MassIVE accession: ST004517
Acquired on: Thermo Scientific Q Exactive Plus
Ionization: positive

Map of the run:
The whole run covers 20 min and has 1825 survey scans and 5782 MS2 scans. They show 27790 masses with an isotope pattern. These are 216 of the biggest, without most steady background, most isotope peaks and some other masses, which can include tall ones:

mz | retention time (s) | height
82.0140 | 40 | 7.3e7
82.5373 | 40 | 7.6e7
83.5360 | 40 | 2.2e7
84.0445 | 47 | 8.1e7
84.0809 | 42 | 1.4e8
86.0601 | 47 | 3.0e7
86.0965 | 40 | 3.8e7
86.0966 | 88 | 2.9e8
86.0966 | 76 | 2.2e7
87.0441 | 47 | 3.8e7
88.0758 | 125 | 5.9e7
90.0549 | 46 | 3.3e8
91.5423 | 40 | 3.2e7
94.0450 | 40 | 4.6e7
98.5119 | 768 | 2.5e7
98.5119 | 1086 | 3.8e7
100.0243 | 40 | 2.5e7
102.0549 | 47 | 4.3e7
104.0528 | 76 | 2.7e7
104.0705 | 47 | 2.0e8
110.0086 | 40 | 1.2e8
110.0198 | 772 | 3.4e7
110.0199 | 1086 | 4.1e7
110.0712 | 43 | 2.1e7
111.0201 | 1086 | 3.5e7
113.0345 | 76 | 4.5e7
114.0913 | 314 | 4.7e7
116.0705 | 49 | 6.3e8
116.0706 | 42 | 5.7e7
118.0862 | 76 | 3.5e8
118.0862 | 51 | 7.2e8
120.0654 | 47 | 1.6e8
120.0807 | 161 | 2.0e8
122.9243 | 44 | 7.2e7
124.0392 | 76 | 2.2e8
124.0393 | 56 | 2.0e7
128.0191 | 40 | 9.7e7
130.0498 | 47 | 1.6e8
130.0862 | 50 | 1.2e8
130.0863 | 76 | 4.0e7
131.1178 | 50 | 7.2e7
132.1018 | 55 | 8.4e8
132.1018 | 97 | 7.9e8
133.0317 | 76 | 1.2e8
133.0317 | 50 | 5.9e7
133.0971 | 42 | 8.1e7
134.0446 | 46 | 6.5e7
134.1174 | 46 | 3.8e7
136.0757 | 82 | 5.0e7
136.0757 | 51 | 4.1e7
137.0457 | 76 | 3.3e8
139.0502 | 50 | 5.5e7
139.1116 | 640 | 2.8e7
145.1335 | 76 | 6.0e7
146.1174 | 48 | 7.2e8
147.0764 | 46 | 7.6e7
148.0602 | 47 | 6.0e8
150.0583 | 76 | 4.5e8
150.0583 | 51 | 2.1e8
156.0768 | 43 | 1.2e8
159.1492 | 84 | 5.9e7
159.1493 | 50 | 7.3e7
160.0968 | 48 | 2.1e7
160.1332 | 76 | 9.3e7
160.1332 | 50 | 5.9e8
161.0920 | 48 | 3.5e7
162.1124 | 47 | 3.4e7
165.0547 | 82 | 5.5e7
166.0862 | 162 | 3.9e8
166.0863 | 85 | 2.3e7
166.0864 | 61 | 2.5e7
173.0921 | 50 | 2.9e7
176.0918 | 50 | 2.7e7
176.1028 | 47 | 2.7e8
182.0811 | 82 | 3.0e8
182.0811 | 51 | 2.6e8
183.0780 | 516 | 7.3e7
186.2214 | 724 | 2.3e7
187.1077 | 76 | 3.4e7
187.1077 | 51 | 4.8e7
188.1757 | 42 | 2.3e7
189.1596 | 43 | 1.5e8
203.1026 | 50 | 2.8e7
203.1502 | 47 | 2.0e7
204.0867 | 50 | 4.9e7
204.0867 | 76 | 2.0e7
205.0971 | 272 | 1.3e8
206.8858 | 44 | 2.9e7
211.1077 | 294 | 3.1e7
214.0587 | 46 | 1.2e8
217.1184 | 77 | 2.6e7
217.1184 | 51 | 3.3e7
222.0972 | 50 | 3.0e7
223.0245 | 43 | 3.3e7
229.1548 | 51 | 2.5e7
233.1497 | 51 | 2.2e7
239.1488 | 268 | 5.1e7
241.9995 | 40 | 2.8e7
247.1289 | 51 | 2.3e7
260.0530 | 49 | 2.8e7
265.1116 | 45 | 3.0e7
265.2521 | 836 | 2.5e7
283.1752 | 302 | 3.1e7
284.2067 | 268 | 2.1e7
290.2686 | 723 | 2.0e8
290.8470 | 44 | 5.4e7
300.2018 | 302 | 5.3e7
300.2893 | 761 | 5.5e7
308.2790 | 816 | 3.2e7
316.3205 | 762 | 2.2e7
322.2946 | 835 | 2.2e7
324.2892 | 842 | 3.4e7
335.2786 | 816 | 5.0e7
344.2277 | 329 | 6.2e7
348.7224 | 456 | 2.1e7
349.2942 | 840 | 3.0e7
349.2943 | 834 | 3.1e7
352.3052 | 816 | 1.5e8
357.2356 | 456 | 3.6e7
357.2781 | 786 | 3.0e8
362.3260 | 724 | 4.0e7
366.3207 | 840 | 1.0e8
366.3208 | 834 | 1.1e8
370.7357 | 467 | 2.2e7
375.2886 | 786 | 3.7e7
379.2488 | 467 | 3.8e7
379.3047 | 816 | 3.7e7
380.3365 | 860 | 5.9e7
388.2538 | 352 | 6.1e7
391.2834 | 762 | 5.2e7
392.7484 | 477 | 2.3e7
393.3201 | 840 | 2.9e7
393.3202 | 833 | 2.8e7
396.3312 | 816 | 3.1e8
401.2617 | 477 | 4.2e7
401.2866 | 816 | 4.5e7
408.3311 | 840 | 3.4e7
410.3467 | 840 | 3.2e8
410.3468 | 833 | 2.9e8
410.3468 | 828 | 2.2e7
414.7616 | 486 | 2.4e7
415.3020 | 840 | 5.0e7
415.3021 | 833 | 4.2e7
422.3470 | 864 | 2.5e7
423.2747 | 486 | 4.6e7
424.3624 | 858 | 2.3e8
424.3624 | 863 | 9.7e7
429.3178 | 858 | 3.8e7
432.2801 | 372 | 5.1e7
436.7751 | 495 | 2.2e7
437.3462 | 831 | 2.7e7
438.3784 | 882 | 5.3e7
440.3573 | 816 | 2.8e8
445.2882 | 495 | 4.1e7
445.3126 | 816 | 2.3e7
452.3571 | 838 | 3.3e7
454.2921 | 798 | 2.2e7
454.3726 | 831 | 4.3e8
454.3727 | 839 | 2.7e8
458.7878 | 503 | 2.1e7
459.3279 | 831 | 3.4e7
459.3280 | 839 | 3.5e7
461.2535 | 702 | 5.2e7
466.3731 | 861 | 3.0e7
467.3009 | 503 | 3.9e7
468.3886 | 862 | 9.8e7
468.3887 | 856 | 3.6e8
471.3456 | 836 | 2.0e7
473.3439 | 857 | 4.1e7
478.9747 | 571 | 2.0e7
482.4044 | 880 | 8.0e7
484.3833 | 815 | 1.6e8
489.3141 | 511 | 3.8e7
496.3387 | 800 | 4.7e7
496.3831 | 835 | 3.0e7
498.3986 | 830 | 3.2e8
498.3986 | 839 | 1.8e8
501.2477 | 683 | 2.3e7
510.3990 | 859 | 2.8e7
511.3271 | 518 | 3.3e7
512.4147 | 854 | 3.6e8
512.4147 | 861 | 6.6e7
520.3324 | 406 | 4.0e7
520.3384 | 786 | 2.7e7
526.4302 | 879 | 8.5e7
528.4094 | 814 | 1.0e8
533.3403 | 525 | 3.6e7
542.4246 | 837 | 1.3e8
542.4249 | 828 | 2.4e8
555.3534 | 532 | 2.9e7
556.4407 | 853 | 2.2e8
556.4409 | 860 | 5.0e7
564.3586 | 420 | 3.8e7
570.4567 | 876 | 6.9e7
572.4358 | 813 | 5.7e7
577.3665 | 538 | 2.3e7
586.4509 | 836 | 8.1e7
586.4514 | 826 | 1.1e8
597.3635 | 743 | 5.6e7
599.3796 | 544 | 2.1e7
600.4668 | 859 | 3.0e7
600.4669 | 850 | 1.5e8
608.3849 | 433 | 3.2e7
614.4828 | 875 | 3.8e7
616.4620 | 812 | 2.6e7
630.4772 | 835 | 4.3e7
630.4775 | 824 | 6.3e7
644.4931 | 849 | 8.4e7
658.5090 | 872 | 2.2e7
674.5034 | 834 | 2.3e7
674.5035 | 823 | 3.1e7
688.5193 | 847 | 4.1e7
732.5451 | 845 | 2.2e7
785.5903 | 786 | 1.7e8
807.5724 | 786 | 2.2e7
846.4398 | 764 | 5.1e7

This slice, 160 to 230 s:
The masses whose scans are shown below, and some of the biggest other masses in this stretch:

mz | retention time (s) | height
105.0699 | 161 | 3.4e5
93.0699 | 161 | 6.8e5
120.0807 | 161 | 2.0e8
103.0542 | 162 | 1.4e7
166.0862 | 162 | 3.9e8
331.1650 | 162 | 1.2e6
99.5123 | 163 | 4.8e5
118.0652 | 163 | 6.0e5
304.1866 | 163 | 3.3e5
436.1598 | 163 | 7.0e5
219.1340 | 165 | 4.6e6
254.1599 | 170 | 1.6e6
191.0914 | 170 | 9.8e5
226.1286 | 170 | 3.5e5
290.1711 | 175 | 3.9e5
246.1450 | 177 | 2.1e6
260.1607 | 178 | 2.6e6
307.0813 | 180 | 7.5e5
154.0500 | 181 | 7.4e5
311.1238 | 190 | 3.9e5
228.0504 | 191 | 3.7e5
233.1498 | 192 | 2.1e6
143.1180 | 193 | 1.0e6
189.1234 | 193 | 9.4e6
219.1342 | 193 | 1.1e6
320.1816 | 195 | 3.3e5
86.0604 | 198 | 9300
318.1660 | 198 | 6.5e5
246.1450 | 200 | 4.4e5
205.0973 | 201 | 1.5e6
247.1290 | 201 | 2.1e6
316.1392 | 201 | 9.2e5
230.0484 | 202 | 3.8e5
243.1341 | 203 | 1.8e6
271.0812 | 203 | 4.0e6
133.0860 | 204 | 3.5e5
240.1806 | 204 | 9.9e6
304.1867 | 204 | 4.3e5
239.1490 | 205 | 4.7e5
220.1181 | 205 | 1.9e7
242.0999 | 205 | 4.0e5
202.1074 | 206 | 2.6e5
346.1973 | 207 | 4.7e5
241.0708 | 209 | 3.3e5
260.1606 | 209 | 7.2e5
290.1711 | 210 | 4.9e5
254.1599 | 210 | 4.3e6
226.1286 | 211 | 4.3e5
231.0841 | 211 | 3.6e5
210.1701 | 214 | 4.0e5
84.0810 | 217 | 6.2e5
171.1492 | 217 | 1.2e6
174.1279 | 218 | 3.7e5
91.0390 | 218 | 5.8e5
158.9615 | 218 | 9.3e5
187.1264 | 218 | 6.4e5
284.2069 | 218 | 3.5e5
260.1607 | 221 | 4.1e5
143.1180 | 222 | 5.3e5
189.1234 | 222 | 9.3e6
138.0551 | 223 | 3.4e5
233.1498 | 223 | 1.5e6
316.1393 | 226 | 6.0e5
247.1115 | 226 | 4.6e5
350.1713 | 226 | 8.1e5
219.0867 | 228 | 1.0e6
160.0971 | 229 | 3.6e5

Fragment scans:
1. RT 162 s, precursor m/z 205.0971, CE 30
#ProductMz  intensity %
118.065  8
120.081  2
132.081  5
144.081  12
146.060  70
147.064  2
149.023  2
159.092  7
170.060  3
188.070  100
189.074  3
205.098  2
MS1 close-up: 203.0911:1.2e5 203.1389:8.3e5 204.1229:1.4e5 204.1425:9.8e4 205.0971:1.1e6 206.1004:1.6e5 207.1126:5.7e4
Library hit: Tryptophan; C11H12N2O2; [M+H]+; NC(Cc1c[nH]c2ccccc12)C(=O)O. Alternative with the same formula: O=C(O)CNCc1c[nH]c2ccccc12.
Peak assignments: 118.065: C8H8N+ (loss of C3H5NO2); 132.081: C9H10N+ (loss of C2H3NO2); 144.081: C10H10N+ (loss of CH3NO2); 146.060: C9H8NO+ (loss of C2H5NO); 159.092: C10H11N2+ (loss of CH2O2); 170.060: C11H8NO+ (loss of H2O + NH3); 188.070: C11H10NO2+ (loss of NH3); 205.098: C11H13N2O2+ precursor

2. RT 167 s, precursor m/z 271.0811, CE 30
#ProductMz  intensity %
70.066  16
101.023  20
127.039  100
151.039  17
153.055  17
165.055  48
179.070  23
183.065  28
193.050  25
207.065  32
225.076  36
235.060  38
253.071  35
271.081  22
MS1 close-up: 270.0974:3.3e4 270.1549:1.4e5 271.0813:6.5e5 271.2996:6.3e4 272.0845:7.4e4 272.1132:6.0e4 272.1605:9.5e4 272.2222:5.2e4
Best formula C12H14O7 as [M+H]+; not identified further.
Peak assignments: 101.023: C4H5O3+ (loss of C8H10O4); 127.039: C6H7O3+ (loss of C6H8O4); 151.039: C8H7O3+ (loss of C4H8O4); 153.055: C8H9O3+ (loss of C4H6O4); 165.055: C9H9O3+ (loss of C3H6O4); 179.070: C10H11O3+ (loss of C2H4O4); 183.065: C9H11O4+ (loss of C3H4O3); 193.050: C10H9O4+ (loss of C2H6O3); 207.065: C11H11O4+ (loss of CH2O2 + H2O); 225.076: C11H13O5+ (loss of CH2O2); 235.060: C12H11O5+ (loss of 2 H2O); 253.071: C12H13O6+ (loss of H2O); 271.081: C12H15O7+ precursor

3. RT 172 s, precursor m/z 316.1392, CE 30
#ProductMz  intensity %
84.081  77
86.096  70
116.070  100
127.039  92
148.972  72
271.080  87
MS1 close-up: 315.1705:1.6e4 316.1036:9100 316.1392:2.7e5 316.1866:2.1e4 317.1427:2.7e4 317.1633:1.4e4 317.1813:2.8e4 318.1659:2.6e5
Tentative composition C14H22NO7+. This ion alone may not settle the call.
Peak assignments: 84.081: C5H10N+; 86.096: C5H12N+; 116.070: C5H10NO2+; 127.039: C6H7O3+ (loss of C8H15NO4); 271.080: C12H15O7+ (loss of C2H7N)

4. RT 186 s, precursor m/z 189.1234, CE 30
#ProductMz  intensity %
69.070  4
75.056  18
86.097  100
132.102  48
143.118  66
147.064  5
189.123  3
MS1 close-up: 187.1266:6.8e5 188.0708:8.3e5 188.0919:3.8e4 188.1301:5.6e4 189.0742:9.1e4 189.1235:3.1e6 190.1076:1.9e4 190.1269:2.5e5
Ion C8H17N2O3+, likely [M+H]+ of C8H16N2O3; structure open. Likely class: Carboxylic acids and derivatives.
Peak assignments: 75.056: C2H7N2O+ (loss of C6H10O2); 86.097: C5H12N+ (loss of C3H5NO3); 132.102: C6H14NO2+ (loss of C2H3NO); 143.118: C7H15N2O+ (loss of CH2O2); 189.123: C8H17N2O3+ precursor
Possible structures for C8H16N2O3 [M+H]+ (probability): Gly-Ile, CCC(C)C(NC(=O)CN)C(=O)O 15%; Gly-Leu, CC(C)CC(NC(=O)CN)C(=O)O 12%; something else 73%

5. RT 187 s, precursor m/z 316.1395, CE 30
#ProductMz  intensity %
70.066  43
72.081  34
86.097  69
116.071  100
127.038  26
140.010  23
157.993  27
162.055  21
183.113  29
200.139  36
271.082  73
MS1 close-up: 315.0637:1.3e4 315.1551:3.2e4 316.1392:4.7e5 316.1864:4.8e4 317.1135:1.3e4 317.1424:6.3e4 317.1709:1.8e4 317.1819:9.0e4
Tentative composition C14H22NO7+. This ion alone may not settle the call.
Peak assignments: 70.066: C4H8N+; 72.081: C4H10N+; 86.097: C5H12N+; 116.071: C5H10NO2+; 127.038: C6H7O3+ (loss of C8H15NO4); 140.010: C6H4O4+•; 162.055: C9H8NO2+; 271.082: C12H15O7+ (loss of C2H7N)

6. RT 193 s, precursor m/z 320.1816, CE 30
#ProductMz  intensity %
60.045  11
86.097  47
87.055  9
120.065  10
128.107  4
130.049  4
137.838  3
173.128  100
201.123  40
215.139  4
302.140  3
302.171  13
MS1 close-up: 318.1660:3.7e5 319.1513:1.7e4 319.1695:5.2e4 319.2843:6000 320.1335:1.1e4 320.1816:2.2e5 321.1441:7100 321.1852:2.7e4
Ion C13H26N3O6+, likely [M+H]+ of C13H25N3O6; structure open. Likely class: Polypeptides.
Peak assignments: 60.045: C2H6NO+; 86.097: C5H12N+; 87.055: C3H7N2O+; 120.065: C4H10NO3+; 128.107: C7H14NO+ (loss of C6H12N2O5); 173.128: C8H17N2O2+ (loss of C5H9NO4); 201.123: C9H17N2O3+ (loss of C4H9NO3); 302.171: C13H24N3O5+ (loss of H2O)
Possible structures for C13H25N3O6 [M+H]+ (probability): Ser-Ile-Thr, CCC(C)C(NC(=O)C(N)CO)C(=O)NC(C(=O)O)C(C)O 43%; Ser-Leu-Thr, CC(C)CC(NC(=O)C(N)CO)C(=O)NC(C(=O)O)C(C)O 7%; something else 50%

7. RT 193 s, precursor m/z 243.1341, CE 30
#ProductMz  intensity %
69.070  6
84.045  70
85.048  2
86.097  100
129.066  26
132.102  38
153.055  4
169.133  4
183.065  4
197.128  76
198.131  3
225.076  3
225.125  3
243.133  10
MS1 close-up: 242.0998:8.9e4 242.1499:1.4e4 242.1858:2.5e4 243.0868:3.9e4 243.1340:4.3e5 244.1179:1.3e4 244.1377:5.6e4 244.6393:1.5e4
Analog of Pyroglutamylvaline (CC(C)C(NC(=O)C1CCC(=O)N1)C(=O)O); mass difference +14.0157, +CH2. That gives C11H18N2O4 ([M+H]+). Suggests one more CH2 (methylated form or homolog). Treat the relationship as a lead only.
Peak assignments: 69.070: C5H9+ (loss of C6H10N2O4); 84.045: C4H6NO+ (loss of C7H13NO3); 86.097: C5H12N+ (loss of C6H7NO4); 129.066: C5H9N2O2+ (loss of C6H10O2); 132.102: C6H14NO2+ (loss of C5H5NO2); 169.133: C9H17N2O+ (loss of C2H2O3); 197.128: C10H17N2O2+ (loss of CH2O2); 243.133: C11H19N2O4+ precursor

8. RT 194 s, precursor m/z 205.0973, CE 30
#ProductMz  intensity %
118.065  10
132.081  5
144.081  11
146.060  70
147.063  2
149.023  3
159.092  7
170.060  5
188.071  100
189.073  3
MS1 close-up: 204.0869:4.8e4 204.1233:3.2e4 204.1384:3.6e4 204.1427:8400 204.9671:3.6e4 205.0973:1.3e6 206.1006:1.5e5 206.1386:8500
Neutral formula C11H12N2O2 ([M+H]+); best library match Tryptophan, SMILES NC(Cc1c[nH]c2ccccc12)C(=O)O. The isomer O=C(O)CNCc1c[nH]c2ccccc12 fits about as well.
Peak assignments: 118.065: C8H8N+ (loss of C3H5NO2); 132.081: C9H10N+ (loss of C2H3NO2); 144.081: C10H10N+ (loss of CH3NO2); 146.060: C9H8NO+ (loss of C2H5NO); 159.092: C10H11N2+ (loss of CH2O2); 170.060: C11H8NO+ (loss of H2O + NH3); 188.071: C11H10NO2+ (loss of NH3)

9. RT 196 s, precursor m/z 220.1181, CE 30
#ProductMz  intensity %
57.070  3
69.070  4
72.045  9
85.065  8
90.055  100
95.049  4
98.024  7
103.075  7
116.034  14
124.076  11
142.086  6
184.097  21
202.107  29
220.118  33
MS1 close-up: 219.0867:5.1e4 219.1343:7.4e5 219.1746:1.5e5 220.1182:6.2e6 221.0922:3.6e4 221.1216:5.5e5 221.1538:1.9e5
[M+H]+ of pantothenic acid (C9H17NO5); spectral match. CC(C)(CO)C(O)C(=O)NCCC(=O)O.
Peak assignments: 57.070: C4H9+ (loss of C5H9NO5); 69.070: C5H9+ (loss of C4H9NO5); 72.045: C3H6NO+ (loss of C6H12O4); 85.065: C5H9O+ (loss of C4H9NO4); 90.055: C3H8NO2+ (loss of C6H10O3); 95.049: C6H7O+; 98.024: C4H4NO2+; 103.075: C5H11O2+ (piece *C(O)C(C)(C)CO); 116.034: C4H6NO3+ (piece *C(=O)NCCC(=O)O); 124.076: C7H10NO+; 142.086: C7H12NO2+ (loss of C2H6O3); 184.097: C9H14NO3+ (loss of 2 H2O); 202.107: C9H16NO4+ (loss of H2O); 220.118: C9H18NO5+ precursor

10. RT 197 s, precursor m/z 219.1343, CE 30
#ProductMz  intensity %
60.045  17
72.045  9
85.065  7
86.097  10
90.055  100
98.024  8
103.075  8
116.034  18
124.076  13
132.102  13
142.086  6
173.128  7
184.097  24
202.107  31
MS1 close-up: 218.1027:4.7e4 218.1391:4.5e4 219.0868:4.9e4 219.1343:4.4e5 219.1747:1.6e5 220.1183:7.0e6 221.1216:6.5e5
Ion C9H19N2O4+, likely [M+H]+ of C9H18N2O4; structure open.
Peak assignments: 60.045: C2H6NO+ (loss of C7H13NO3); 72.045: C3H6NO+ (loss of C6H13NO3); 85.065: C5H9O+ (loss of C4H10N2O3); 86.097: C5H12N+ (loss of C4H7NO4); 90.055: C3H8NO2+ (loss of C6H11NO2); 98.024: C4H4NO2+; 103.075: C5H11O2+ (loss of C4H8N2O2); 116.034: C4H6NO3+ (loss of C5H13NO); 124.076: C7H10NO+; 132.102: C6H14NO2+ (loss of C3H5NO2); 142.086: C7H12NO2+ (loss of C2H7NO2); 173.128: C8H17N2O2+ (loss of CH2O2); 184.097: C9H14NO3+ (loss of H2O + NH3); 202.107: C9H16NO4+ (loss of NH3)
Possible structures for C9H18N2O4 [M+H]+ (probability): Pantothenamide, CC(C)(CO)C(O)C(=O)NCCC(N)=O 47%; CC(C)(CN)C(O)C(=O)NCCC(=O)O 4%; something else 49%

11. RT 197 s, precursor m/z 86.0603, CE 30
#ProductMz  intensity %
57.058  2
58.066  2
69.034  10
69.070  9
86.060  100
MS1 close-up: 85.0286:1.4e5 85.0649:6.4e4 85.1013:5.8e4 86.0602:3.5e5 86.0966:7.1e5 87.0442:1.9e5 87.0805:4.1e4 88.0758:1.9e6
Ion C4H8NO+, likely [M+H]+ of C4H7NO; structure open.
Peak assignments: 58.066: C3H8N+ (loss of CO); 69.034: C4H5O+ (loss of NH3); 86.060: C4H8NO+ precursor
Possible structures (probability): 2-Pyrrolidinone, OC1=NCCC1 as [M+H]+ 12%; gamma-Aminobutyric acid, NCCCC(=O)O as [M+H-H2O]+ 4%; something else 84%

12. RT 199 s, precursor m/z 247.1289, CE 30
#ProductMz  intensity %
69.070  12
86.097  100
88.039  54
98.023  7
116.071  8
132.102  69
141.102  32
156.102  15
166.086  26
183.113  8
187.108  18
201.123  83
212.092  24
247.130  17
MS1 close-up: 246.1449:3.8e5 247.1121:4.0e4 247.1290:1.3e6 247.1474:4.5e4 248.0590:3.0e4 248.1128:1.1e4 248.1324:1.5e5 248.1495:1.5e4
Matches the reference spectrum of aspartylleucine. Formula C10H18N2O5, ion [M+H]+, structure CC(C)CC(NC(=O)C(N)CC(=O)O)C(=O)O. A positional isomer or stereoisomer could give the same spectrum.
Peak assignments: 69.070: C5H9+ (loss of C5H10N2O5); 86.097: C5H12N+ (loss of C5H7NO5); 88.039: C3H6NO2+ (loss of C7H13NO3); 98.023: C4H4NO2+ (loss of C6H15NO3); 116.071: C5H10NO2+ (loss of C5H9NO3); 132.102: C6H14NO2+ (loss of C4H5NO3); 141.102: C7H13N2O+ (loss of C3H6O4); 156.102: C8H14NO2+ (loss of C2H5NO3); 166.086: C9H12NO2+; 183.113: C9H15N2O2+ (loss of CH2O2 + H2O); 187.108: C8H15N2O3+ (loss of C2H4O2); 201.123: C9H17N2O3+ (loss of CH2O2); 212.092: C10H14NO4+ (loss of H2O + NH3); 247.130: C10H19N2O5+ precursor

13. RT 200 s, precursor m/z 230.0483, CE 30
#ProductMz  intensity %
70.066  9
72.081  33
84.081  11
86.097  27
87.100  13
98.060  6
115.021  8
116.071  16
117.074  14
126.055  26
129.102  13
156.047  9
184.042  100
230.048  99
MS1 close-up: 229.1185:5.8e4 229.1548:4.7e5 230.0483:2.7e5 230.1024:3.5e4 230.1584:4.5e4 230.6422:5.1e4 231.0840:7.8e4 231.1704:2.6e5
The ion is C9H12NO4S+.
Peak assignments: 70.066: C4H8N+ (loss of C5H4O4S); 84.081: C5H10N+ (loss of C4H2O4S); 98.060: C5H8NO+ (loss of C4H4O3S); 115.021: C5H7OS+ (loss of C4H5NO3); 116.071: C5H10NO2+ (loss of C4H2O2S); 126.055: C6H8NO2+ (loss of C3H4O2S); 156.047: C7H10NOS+ (loss of C2H2O3); 184.042: C8H10NO2S+ (loss of CH2O2); 230.048: C9H12NO4S+ precursor

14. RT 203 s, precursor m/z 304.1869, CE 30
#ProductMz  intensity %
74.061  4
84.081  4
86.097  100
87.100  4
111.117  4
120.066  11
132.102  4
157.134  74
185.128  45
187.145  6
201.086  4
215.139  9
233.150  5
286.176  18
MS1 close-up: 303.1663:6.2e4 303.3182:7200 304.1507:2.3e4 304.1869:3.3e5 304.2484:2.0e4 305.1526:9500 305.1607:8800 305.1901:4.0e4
Ion C13H26N3O5+, likely [M+H]+ of C13H25N3O5; structure open.
Peak assignments: 74.061: C3H8NO+; 84.081: C5H10N+; 86.097: C5H12N+; 111.117: C8H15+ (loss of C5H11N3O5); 120.066: C4H10NO3+ (loss of C9H16N2O2); 132.102: C6H14NO2+ (loss of C7H12N2O3); 157.134: C8H17N2O+ (loss of C5H9NO4); 185.128: C9H17N2O2+ (loss of C4H9NO3); 187.145: C9H19N2O2+ (loss of C4H7NO3); 215.139: C10H19N2O3+ (loss of C3H7NO2); 233.150: C10H21N2O4+ (loss of C3H5NO); 286.176: C13H24N3O4+ (loss of H2O)

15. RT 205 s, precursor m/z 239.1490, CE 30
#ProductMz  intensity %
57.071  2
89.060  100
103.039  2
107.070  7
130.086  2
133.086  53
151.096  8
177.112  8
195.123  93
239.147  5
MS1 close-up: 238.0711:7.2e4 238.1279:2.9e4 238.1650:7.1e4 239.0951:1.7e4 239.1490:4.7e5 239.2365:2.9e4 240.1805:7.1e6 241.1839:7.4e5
The ion is C10H23O6+.
Peak assignments: 89.060: C4H9O2+ (loss of C6H14O4); 107.070: C4H11O3+ (loss of C6H12O3); 151.096: C6H15O4+ (loss of C4H8O2); 177.112: C8H17O4+ (loss of C2H6O2); 195.123: C8H19O5+ (loss of C2H4O); 239.147: C10H23O6+ precursor

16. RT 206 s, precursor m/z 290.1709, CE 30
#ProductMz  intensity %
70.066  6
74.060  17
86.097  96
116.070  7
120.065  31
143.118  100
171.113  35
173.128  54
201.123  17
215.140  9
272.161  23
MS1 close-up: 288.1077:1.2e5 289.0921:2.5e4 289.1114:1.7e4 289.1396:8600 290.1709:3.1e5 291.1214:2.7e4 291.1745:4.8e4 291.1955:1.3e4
Ion C12H24N3O5+, likely [M+H]+ of C12H23N3O5; structure open. Likely class: Carboxylic acids and derivatives.
Peak assignments: 70.066: C4H8N+; 74.060: C3H8NO+; 86.097: C5H12N+; 116.070: C5H10NO2+ (loss of C7H14N2O3); 120.065: C4H10NO3+ (loss of C8H14N2O2); 143.118: C7H15N2O+ (loss of C5H9NO4); 171.113: C8H15N2O2+ (loss of C4H9NO3); 173.128: C8H17N2O2+ (loss of C4H7NO3); 201.123: C9H17N2O3+ (loss of C3H7NO2); 215.140: C10H19N2O3+ (loss of C2H5NO2); 272.161: C12H22N3O4+ (loss of H2O)
Possible structures for C12H23N3O5 [M+H]+ (probability): Leu-Ser-Ala, CC(C)CC(N)C(=O)NC(CO)C(=O)NC(C)C(=O)O 8%; Ser-Leu-Ala, CC(C)CC(NC(=O)C(N)CO)C(=O)NC(C)C(=O)O 7%; Gly-Leu-Thr, CC(C)CC(NC(=O)CN)C(=O)NC(C(=O)O)C(C)O 6%; something else 79%

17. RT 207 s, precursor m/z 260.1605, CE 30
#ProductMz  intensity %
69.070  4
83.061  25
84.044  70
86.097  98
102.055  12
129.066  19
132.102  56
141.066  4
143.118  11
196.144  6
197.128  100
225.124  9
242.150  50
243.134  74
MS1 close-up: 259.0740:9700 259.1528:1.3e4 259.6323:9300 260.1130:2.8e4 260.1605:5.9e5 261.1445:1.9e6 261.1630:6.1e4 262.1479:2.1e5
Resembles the [M+H]+ spectrum of gamma-Glutamylleucine (CC(C)CC(NC(=O)CCC(N)C(=O)O)C(=O)O, m/z 261.1445); the precursor differs by +HN -O. Ion C11H22N3O4+, neutral C11H21N3O4. Suggests O replaced by NH (such as acid to amide). The link is tentative.
Peak assignments: 83.061: C4H7N2+ (loss of C7H15NO4); 84.044: C4H6NO+ (loss of C7H16N2O3); 86.097: C5H12N+ (loss of C6H10N2O4); 102.055: C4H8NO2+ (loss of C7H14N2O2); 129.066: C5H9N2O2+ (loss of C6H13NO2); 132.102: C6H14NO2+ (loss of C5H8N2O2); 141.066: C6H9N2O2+ (loss of C5H13NO2); 197.128: C10H17N2O2+ (loss of CH5NO2); 242.150: C11H20N3O3+ (loss of H2O); 243.134: C11H19N2O4+ (loss of NH3)

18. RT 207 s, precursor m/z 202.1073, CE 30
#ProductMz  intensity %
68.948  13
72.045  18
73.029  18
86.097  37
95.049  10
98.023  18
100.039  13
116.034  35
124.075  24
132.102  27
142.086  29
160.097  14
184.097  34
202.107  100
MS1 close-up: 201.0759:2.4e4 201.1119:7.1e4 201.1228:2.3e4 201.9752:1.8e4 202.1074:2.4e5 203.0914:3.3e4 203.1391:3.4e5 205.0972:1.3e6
Comes out with scan 9, and together they fit one molecule, C9H17NO5, as [M+H]+ there and [M+H-H2O]+ here. C9H17NO5, seen as [M+H-H2O]+. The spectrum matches pantothenic acid, CC(C)(CO)C(O)C(=O)NCCC(=O)O (MSI level 2).
Peak assignments: 72.045: C3H6NO+ (loss of C6H10O3); 73.029: C3H5O2+ (loss of C6H11NO2); 86.097: C5H12N+ (loss of C4H4O4); 95.049: C6H7O+ (loss of C3H9NO3); 98.023: C4H4NO2+ (loss of C5H12O2); 100.039: C4H6NO2+ (loss of C5H10O2); 116.034: C4H6NO3+ (piece *C(=O)NCCC(=O)O); 124.075: C7H10NO+ (loss of C2H6O3); 132.102: C6H14NO2+ (loss of C3H2O2); 142.086: C7H12NO2+ (loss of C2H4O2); 160.097: C7H14NO3+ (loss of C2H2O); 184.097: C9H14NO3+ (loss of H2O); 202.107: C9H16NO4+ precursor

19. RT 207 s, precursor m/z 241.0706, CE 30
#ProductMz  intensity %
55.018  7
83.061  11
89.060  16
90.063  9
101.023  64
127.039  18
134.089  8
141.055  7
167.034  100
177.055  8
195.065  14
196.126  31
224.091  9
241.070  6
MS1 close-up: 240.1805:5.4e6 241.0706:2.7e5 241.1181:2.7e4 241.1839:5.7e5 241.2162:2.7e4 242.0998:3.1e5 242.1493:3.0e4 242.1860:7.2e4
The ion is C11H13O6+.
Peak assignments: 55.018: C3H3O+ (loss of C8H10O5); 89.060: C4H9O2+ (loss of C7H4O4); 101.023: C4H5O3+ (loss of C7H8O3); 127.039: C6H7O3+ (loss of C5H6O3); 141.055: C7H9O3+ (loss of C4H4O3); 167.034: C8H7O4+ (loss of C3H6O2); 177.055: C10H9O3+ (loss of CH2O2 + H2O); 195.065: C10H11O4+ (loss of CH2O2); 241.070: C11H13O6+ precursor

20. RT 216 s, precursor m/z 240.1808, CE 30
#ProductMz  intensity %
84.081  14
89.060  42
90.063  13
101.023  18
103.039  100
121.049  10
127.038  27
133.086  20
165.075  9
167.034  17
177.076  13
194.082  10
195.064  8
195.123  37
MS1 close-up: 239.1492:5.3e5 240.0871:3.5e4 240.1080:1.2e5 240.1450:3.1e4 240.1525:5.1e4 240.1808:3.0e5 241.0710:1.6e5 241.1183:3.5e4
Ion C10H26NO5+, likely [M+NH4]+ of C10H22O5; structure open. A better scan would help confirm this.
Peak assignments: 89.060: C4H9O2+; 101.023: C4H5O3+; 103.039: C4H7O3+; 121.049: C4H9O4+; 195.123: C8H19O5+ (loss of C2H7N)
Possible structures for C10H22O5 [M+NH4]+ (probability): 3,6,9,12-Tetraoxatetradecan-1-ol, CCOCCOCCOCCOCCO 39%; something else 61%

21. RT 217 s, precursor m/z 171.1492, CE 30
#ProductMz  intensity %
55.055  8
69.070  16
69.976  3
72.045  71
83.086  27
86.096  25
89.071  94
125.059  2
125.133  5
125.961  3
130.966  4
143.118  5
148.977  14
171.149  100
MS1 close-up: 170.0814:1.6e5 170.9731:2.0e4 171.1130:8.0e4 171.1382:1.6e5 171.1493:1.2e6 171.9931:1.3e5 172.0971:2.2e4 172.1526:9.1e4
Ion C9H19N2O+, likely [M+H]+ of C9H18N2O; structure open.
Peak assignments: 55.055: C4H7+ (loss of C5H12N2O); 69.070: C5H9+ (loss of C4H10N2O); 72.045: C3H6NO+ (loss of C6H13N); 83.086: C6H11+ (loss of C3H8N2O); 86.096: C5H12N+ (loss of C4H7NO); 89.071: C3H9N2O+ (loss of C6H10); 143.118: C7H15N2O+ (loss of C2H4); 171.149: C9H19N2O+ precursor
Possible structures for C9H18N2O [M+H]+ (probability): 3-Cyclohexyl-1,1-dimethylurea, CN(C)C(=O)NC1CCCCC1 27%; something else 73%

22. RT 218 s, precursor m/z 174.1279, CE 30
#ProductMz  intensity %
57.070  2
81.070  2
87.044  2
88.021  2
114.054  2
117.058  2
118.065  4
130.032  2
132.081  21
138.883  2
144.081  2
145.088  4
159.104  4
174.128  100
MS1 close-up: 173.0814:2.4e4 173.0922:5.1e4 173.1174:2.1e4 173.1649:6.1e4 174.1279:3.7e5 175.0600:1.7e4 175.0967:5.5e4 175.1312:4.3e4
[M+H]+ of C12H15N; best candidate, uncertain: 2,2,4-Trimethyl-1,2-dihydroquinoline, CC1=CC(C)(C)Nc2ccccc21. Likely class: Quinolines and derivatives.
Peak assignments: 57.070: C4H9+ (loss of C8H7N); 81.070: C6H9+ (loss of C6H7N); 118.065: C8H8N+ (loss of C4H8); 132.081: C9H10N+ (loss of C3H6); 144.081: C10H10N+ (loss of C2H6); 145.088: C10H11N+•; 159.104: C11H13N+•; 174.128: C12H16N+ precursor
Possible structures for C12H15N [M+H]+ (probability): 2,2,4-Trimethyl-1,2-dihydroquinoline, CC1=CC(C)(C)Nc2ccccc21 64%; something else 36%

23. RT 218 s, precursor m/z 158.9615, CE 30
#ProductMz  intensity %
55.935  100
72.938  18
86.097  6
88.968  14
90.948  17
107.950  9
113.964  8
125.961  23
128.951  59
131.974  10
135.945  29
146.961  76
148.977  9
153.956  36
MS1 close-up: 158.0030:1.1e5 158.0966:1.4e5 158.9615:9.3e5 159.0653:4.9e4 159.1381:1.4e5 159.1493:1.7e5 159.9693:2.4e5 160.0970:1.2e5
Likely salt cluster ion.

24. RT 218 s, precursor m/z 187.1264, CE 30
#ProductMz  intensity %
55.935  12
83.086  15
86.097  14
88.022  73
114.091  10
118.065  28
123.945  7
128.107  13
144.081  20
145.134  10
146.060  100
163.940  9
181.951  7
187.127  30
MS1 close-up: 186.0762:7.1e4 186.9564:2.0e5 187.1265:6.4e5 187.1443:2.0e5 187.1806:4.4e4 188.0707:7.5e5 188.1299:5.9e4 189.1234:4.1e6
The ion is C9H19N2S+. A better scan would help confirm this. Much of the strong signal is not assigned to this ion.

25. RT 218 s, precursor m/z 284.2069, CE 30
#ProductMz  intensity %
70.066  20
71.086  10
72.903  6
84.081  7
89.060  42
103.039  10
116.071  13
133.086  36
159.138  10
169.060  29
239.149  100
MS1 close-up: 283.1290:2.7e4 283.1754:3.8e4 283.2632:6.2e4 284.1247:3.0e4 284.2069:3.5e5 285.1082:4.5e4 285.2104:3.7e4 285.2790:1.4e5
Ion C12H30NO6+, likely [M+NH4]+ of C12H26O6; structure open. A better scan would help confirm this.
Peak assignments: 71.086: C5H11+; 89.060: C4H9O2+; 103.039: C4H7O3+; 159.138: C9H19O2+; 239.149: C10H23O6+ (loss of C2H7N)
Possible structures for C12H26O6 [M+NH4]+ (probability): 3,6,9,12,15-Pentaoxaheptadecan-1-ol, CCOCCOCCOCCOCCOCCO 49%; something else 51%

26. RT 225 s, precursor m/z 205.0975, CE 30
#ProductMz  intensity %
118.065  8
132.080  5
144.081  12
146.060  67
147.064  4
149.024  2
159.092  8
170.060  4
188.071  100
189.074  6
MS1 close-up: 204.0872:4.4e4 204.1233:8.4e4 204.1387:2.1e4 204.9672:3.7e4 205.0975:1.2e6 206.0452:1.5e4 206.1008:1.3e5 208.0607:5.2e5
[M+H]+, C11H12N2O2, NC(Cc1c[nH]c2ccccc12)C(=O)O, Tryptophan [level 2] The isomer O=C(O)CNCc1c[nH]c2ccccc12 fits about as well.
Peak assignments: 118.065: C8H8N+ (loss of C3H5NO2); 132.080: C9H10N+ (loss of C2H3NO2); 144.081: C10H10N+ (loss of CH3NO2); 146.060: C9H8NO+ (loss of C2H5NO); 159.092: C10H11N2+ (loss of CH2O2); 170.060: C11H8NO+ (loss of H2O + NH3); 188.071: C11H10NO2+ (loss of NH3)

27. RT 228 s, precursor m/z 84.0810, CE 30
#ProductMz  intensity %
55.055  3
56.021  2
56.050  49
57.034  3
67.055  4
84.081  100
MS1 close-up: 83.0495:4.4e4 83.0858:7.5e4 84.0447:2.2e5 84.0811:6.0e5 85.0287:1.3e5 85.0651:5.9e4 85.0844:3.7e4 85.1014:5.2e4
The ion is C5H10N+.
Peak assignments: 55.055: C4H7+ (loss of CH3N); 56.050: C3H6N+ (loss of C2H4); 67.055: C5H7+ (loss of NH3); 84.081: C5H10N+ precursor
Possible structures for C5H9N [M+H]+ (probability): Pentanenitrile, CCCCC#N 12%; 2-methyl-3-methylideneazetidine, C=C1CNC1C 4%; something else 84%

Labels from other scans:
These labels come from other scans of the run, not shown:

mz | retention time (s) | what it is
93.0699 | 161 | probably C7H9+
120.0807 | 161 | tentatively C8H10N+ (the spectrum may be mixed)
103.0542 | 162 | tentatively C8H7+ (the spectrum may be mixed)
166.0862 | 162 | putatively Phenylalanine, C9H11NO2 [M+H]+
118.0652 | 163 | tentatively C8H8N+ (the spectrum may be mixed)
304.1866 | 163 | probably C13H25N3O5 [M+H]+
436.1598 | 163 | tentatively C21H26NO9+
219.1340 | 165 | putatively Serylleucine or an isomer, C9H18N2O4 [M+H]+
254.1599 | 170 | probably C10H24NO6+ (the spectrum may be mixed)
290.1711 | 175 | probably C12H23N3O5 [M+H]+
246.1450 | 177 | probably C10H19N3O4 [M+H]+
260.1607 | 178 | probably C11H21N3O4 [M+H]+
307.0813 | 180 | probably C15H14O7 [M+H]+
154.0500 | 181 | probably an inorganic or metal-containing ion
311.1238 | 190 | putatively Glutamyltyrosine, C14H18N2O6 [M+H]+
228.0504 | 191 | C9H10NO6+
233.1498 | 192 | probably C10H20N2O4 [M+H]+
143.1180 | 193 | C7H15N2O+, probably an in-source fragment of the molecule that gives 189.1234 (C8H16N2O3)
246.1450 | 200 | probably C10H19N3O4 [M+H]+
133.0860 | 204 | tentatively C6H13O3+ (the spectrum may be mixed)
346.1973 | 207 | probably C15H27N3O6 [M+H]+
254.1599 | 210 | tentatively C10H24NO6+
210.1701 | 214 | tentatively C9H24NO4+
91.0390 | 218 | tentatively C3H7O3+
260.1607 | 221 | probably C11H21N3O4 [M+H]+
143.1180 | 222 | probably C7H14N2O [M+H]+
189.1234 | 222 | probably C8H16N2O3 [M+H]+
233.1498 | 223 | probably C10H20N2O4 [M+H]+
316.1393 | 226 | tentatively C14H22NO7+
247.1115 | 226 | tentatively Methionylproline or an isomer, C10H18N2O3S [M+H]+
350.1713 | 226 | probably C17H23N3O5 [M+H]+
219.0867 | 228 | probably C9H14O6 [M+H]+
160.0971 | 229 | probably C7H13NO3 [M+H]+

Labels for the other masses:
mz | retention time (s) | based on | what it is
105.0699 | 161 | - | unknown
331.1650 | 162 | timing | probably [2M+H]+ of the molecule that gives 166.0862 (putatively Phenylalanine)
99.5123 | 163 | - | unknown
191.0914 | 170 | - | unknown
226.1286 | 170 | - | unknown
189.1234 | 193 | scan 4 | probably C8H16N2O3 [M+H]+
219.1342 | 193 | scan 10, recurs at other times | probably C9H18N2O4 [M+H]+ (perhaps background, or a peak's tail)
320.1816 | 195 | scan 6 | probably C13H25N3O6 [M+H]+
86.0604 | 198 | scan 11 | probably C4H7NO [M+H]+
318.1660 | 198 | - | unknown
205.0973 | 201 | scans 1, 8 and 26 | putatively Tryptophan or an isomer, C11H12N2O2 [M+H]+
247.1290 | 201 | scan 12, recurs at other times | putatively aspartylleucine or an isomer, C10H18N2O5 [M+H]+ (perhaps background, or a peak's tail)
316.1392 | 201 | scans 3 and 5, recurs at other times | tentatively C14H22NO7+ (perhaps background, or a peak's tail)
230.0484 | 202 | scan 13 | C9H12NO4S+
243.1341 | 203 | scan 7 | probably C11H18N2O4 [M+H]+
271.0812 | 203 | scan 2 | probably C12H14O7 [M+H]+
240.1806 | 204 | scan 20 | probably C10H22O5 [M+NH4]+
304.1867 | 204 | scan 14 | probably C13H25N3O5 [M+H]+
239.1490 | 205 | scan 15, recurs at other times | C10H23O6+ (perhaps background, or a peak's tail)
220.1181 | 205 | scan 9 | putatively pantothenic acid, C9H17NO5 [M+H]+
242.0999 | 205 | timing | probably [M+Na]+ of the molecule that gives 220.1181 (putatively pantothenic acid)
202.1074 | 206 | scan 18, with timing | probably [M+H-H2O]+ of the molecule that gives 220.1181 (putatively pantothenic acid)
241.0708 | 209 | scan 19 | C11H13O6+
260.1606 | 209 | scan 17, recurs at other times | probably C11H21N3O4 [M+H]+ (perhaps background, or a peak's tail)
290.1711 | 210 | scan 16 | probably C12H23N3O5 [M+H]+
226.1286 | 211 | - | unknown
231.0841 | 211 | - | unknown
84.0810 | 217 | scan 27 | C5H10N+
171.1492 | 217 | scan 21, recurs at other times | probably C9H18N2O [M+H]+ (perhaps background, or a peak's tail)
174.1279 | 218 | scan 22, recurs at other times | tentatively 2,2,4-Trimethyl-1,2-dihydroquinoline, C12H15N [M+H]+, usually a lab contaminant (perhaps background, or a peak's tail)
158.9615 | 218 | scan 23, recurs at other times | probably a salt cluster ion (perhaps background, or a peak's tail)
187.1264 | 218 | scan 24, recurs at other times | probably C9H19N2S+ (the spectrum may be mixed) (perhaps background, or a peak's tail)
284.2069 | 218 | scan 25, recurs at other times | probably C12H26O6 [M+NH4]+ (perhaps background, or a peak's tail)
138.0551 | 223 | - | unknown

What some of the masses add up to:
- At 162 s, 2 masses probably come from one molecule, putatively Phenylalanine (C9H11NO2): 166.0862 [M+H]+ and 331.1650 [2M+H]+.
- At 193 s, 2 masses probably come from one molecule, C8H16N2O3: 189.1234 [M+H]+ and 143.1180 fragment.
- At 205 s, 3 masses probably come from one molecule, putatively pantothenic acid (C9H17NO5): 220.1181 [M+H]+, 242.0999 [M+Na]+ and 202.1074 [M+H-H2O]+.